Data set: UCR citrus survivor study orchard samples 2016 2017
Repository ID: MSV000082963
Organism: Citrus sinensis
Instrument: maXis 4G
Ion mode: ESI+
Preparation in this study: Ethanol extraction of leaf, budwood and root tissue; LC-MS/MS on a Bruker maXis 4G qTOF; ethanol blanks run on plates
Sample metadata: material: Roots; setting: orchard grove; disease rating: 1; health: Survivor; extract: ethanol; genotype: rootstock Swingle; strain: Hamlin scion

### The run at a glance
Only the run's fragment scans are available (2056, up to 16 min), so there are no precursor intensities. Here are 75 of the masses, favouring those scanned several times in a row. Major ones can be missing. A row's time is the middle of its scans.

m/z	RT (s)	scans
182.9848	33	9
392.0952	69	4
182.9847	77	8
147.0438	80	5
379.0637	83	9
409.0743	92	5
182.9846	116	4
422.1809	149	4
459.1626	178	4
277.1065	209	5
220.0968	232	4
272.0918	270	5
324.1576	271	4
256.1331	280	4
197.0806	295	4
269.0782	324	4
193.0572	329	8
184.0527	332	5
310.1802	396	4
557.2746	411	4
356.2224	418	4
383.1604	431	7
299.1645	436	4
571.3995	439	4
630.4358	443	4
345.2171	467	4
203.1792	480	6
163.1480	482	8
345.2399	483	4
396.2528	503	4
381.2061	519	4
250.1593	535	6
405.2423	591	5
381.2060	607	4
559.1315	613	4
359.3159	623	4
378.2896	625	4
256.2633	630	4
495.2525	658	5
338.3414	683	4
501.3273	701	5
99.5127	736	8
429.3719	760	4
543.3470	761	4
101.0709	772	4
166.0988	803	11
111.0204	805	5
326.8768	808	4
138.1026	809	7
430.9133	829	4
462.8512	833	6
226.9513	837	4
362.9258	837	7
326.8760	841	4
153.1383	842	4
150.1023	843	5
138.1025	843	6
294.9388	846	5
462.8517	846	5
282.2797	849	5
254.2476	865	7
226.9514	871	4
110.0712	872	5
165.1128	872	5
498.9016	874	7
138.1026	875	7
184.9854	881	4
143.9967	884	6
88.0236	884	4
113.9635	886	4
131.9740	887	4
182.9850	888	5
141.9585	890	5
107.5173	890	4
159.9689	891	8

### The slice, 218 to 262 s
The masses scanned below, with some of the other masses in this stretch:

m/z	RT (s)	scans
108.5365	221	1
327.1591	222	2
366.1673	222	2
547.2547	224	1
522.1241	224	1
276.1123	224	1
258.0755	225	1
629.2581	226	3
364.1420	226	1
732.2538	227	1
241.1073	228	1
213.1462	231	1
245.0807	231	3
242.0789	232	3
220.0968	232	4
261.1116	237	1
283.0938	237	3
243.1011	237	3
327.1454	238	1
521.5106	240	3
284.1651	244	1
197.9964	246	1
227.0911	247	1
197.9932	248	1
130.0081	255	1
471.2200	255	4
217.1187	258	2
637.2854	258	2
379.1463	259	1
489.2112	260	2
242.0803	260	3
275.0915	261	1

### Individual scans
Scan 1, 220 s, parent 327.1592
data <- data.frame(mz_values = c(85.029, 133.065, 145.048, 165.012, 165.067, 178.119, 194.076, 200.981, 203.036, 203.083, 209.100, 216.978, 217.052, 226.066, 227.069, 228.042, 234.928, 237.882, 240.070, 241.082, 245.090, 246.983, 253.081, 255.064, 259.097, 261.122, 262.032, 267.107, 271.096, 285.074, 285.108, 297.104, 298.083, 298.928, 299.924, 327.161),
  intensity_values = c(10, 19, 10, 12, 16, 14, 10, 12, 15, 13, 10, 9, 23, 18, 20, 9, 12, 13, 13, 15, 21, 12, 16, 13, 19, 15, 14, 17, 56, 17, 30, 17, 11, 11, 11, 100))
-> C20H23O4+; most likely C20H22O4 as [M+H]+. No structure assigned. Some main peaks are unassigned, so the spectrum may be mixed.

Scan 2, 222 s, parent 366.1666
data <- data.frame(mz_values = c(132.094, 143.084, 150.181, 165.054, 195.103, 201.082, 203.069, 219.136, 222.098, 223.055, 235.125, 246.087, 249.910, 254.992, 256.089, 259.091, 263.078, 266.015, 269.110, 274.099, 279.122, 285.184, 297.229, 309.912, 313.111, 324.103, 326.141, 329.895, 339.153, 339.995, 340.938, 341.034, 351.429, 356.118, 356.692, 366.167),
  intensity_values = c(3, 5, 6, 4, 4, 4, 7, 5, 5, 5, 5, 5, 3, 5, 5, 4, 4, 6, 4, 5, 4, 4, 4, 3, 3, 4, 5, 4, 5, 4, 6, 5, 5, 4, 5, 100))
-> Composition C20H25NNaO4+; not identified further. Another ion of the same compound would help confirm this.

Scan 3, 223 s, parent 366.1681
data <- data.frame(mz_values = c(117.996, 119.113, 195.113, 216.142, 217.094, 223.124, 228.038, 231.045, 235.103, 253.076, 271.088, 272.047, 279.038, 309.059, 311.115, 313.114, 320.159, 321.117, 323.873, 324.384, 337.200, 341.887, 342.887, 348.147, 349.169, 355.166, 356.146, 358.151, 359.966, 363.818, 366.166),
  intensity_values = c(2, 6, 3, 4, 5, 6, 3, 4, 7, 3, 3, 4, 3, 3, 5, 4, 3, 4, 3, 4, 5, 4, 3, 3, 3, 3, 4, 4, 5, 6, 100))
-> Best ion formula, uncertain: C20H25NNaO4+. Another ion of the same compound would help confirm this.

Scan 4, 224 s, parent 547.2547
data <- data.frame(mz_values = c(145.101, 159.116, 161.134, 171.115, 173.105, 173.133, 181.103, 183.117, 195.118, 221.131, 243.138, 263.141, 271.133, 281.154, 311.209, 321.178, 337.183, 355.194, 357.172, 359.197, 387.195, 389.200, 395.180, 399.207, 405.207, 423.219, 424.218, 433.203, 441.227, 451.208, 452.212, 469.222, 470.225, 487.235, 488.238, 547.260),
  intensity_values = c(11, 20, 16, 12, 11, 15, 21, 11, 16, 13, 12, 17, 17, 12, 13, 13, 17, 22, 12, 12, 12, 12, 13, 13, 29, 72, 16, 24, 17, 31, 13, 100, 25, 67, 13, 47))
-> Composition C29H39O10+; not identified further. Confidence 0.99.
Peak assignments:
  487.235: C27H35O8+
  469.222: C27H33O7+
  451.208: C27H31O6+
  441.227: C26H33O6+
  387.195: C26H27O3+
  357.172: C14H29O10+
  355.194: C15H31O9+
  337.183: C15H29O8+
  281.154: C19H21O2+
  271.133: C17H19O3+
  263.141: C19H19O+
  243.138: C16H19O2+
  221.131: C17H17+
  195.118: C15H15+
  183.117: C14H15+
  173.133: C13H17+
  159.116: C12H15+
  145.101: C11H13+

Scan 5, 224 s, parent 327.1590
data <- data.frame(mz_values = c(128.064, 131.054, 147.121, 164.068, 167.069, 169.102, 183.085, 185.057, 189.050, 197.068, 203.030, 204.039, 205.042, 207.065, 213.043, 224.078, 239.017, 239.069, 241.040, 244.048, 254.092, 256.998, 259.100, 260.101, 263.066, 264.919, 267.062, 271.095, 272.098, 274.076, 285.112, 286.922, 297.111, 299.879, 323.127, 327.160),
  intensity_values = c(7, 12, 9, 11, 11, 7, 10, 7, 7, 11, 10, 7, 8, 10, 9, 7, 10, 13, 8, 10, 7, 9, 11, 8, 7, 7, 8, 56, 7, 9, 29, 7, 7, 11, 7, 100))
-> Composition C20H23O4+; not identified further.

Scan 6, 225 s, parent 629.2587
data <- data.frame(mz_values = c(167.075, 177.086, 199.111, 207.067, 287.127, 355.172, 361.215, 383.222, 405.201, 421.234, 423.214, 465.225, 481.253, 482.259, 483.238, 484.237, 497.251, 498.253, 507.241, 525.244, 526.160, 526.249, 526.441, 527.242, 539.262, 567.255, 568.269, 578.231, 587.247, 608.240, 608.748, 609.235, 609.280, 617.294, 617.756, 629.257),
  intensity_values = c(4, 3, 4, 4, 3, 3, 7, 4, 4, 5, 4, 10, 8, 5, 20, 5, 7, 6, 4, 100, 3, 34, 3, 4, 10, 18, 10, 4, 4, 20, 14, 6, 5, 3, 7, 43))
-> C31H42NaO12+; most likely C31H42O12 as [M+Na]+. No structure assigned. Confidence 0.91.
Peak assignments:
  629.257: C31H42NaO12+ precursor
  567.255: C30H40NaO9+
  481.253: C27H38NaO6+

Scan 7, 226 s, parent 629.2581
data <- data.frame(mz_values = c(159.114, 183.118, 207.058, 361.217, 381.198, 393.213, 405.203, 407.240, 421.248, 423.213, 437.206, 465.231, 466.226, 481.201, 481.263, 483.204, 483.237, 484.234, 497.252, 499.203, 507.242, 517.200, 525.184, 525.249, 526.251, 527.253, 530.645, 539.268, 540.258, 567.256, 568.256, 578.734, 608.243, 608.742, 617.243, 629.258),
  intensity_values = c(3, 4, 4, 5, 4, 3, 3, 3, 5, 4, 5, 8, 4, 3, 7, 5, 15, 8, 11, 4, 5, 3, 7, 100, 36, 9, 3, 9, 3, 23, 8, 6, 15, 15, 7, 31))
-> C31H42NaO12+; most likely C31H42O12 as [M+Na]+. No structure assigned. Confidence 0.91.
Peak assignments:
  629.258: C31H42NaO12+ precursor
  567.256: C30H40NaO9+
  483.204: C27H31O8+

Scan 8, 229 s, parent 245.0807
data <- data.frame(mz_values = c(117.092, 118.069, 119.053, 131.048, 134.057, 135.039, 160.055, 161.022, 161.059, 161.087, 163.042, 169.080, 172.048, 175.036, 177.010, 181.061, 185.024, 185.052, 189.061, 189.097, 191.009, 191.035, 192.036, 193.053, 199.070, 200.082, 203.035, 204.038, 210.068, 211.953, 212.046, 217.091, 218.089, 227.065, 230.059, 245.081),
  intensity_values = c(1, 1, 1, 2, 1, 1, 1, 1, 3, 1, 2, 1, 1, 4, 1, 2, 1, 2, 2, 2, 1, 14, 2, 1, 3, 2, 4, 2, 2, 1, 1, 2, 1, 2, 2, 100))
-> Composition C14H13O4+; not identified further.

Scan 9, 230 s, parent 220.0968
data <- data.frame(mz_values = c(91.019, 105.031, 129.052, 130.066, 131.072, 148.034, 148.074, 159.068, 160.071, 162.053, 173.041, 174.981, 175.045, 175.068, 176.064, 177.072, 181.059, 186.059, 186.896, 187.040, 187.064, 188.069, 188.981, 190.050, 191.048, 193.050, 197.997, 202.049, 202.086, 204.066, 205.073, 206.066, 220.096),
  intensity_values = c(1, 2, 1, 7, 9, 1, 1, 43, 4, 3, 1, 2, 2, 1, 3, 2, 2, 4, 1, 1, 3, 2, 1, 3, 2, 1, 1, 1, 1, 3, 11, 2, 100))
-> Composition C12H14NO3+; not identified further. Confidence 1.00.
Peak assignments:
  220.096: C12H14NO3+ precursor
  204.066: C11H10NO3+
  190.050: C10H8NO3+
  162.053: C9H8NO2+
  130.066: C9H8N+

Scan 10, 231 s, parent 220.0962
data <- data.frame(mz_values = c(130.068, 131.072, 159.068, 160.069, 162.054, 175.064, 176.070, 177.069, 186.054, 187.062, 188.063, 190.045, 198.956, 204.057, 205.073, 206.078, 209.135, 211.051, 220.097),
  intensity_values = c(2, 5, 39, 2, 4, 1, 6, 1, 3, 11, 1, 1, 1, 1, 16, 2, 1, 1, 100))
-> Composition C12H14NO3+; not identified further. Confidence 1.00.
Peak assignments:
  220.097: C12H14NO3+ precursor
  186.054: C11H8NO2+
  176.070: C10H10NO2+
  162.054: C9H8NO2+

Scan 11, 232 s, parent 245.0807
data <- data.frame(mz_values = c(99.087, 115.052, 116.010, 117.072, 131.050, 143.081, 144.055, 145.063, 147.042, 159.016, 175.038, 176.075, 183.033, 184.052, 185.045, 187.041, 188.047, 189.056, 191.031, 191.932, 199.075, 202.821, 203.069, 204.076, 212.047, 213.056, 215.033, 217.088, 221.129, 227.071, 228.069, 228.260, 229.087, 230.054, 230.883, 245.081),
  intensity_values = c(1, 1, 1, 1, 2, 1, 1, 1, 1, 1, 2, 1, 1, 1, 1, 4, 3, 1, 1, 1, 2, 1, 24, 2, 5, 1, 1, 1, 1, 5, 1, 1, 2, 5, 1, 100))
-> C14H13O4+; most likely C14H12O4 as [M+H]+. No structure assigned. Confidence 0.95.
Peak assignments:
  245.081: C14H13O4+ precursor
  227.071: C14H11O3+
  203.069: C12H11O3+
  199.075: C13H11O2+
  189.056: C11H9O3+
  175.038: C10H7O3+
  131.050: C9H7O+
Candidates for C14H12O4 [M+H]+, with the chance of each:
  7-methoxy-8-[(E)-3-oxobut-1-enyl]chromen-2-one, COc1ccc2ccc(=O)oc2c1C=CC(C)=O: 12%
  Suberenone, COc1cc2oc(=O)ccc2cc1C=CC(C)=O: 7%
  something else: 81%

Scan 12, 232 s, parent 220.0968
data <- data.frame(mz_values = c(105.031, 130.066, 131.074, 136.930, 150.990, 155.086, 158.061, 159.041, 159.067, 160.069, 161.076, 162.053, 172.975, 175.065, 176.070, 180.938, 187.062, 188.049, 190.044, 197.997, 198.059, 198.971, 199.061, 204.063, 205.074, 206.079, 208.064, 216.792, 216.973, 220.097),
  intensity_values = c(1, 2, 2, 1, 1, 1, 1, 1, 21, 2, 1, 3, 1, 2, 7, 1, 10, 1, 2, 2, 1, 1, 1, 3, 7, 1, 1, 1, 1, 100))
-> Composition C12H14NO3+; not identified further. Confidence 1.00.
Peak assignments:
  220.097: C12H14NO3+ precursor
  204.063: C11H10NO3+
  176.070: C10H10NO2+
  162.053: C9H8NO2+
  130.066: C9H8N+

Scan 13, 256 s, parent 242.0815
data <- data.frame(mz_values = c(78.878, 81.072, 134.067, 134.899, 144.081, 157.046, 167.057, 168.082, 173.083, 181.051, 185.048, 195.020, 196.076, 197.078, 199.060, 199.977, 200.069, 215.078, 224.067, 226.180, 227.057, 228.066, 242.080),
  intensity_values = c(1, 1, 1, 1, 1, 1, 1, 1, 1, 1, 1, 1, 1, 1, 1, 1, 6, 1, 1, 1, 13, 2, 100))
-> C14H12NO3+; most likely C14H11NO3 as [M+H]+. No structure assigned. Confidence 0.96.
Peak assignments:
  242.080: C14H12NO3+ precursor
  228.066: C13H10NO3+
  200.069: C12H10NO2+
  196.076: C13H10NO+
  144.081: C10H10N+
Candidates for C14H11NO3 [M+H]+, with the chance of each:
  1,3-dihydroxy-N-methylacridone, Cn1c2ccccc2c(=O)c2c(O)cc(O)cc21: 49%
  3,8-dihydroxy-5-methylphenanthridin-6-one, Cn1c(=O)c2cc(O)ccc2c2ccc(O)cc21: 6%
  1,3-dihydroxy-8-methyl-10H-acridin-9-one, Cc1cccc2[nH]c3cc(O)cc(O)c3c(=O)c12: 5%
  something else: 40%

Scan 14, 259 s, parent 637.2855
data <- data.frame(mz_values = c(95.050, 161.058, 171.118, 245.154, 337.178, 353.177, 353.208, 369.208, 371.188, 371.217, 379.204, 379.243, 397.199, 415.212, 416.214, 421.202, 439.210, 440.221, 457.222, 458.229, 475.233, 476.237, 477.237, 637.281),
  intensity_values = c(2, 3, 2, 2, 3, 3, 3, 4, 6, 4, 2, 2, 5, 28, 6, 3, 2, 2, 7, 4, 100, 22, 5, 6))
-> C32H45O13+; most likely C32H44O13 as [M+H]+. No structure assigned. Confidence 0.92.
Peak assignments:
  637.281: C32H45O13+ precursor
  475.233: C26H35O8+
  457.222: C26H33O7+
  415.212: C24H31O6+
  397.199: C24H29O5+

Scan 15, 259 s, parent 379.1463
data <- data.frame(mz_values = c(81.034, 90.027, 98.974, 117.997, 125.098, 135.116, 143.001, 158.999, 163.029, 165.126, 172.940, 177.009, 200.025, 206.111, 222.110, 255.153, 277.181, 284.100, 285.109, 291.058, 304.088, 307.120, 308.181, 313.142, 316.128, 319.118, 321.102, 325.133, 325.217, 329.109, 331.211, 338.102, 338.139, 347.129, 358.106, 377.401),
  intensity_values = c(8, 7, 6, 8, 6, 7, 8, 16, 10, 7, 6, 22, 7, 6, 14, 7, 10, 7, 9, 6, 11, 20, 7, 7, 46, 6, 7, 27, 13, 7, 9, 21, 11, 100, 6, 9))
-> Fragments with one fitting formula: 135.116 C10H15+, 81.034 C5H5O+.

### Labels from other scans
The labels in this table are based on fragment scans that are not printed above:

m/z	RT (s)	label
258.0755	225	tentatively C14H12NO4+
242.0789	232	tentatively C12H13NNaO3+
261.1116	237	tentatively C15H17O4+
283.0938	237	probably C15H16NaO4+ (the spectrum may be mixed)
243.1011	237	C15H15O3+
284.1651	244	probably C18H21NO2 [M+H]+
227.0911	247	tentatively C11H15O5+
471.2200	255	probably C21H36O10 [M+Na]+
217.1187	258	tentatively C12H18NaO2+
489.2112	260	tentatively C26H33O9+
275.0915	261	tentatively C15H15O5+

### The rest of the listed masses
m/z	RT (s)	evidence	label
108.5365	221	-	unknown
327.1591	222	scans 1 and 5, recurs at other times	probably C20H22O4 [M+H]+ (the spectrum may be mixed) (perhaps background, or a peak's tail)
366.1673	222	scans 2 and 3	probably C20H25NNaO4+
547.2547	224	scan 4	C29H39O10+
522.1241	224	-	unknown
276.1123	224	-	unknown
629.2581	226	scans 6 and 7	probably C31H42O12 [M+Na]+
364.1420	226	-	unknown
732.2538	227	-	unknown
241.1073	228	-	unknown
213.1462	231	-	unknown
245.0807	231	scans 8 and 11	probably C14H12O4 [M+H]+
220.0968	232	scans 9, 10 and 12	C12H14NO3+
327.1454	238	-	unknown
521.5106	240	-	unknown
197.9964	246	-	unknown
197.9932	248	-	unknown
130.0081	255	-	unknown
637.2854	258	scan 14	probably C32H44O13 [M+H]+
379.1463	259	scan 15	unknown
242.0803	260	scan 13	probably C14H11NO3 [M+H]+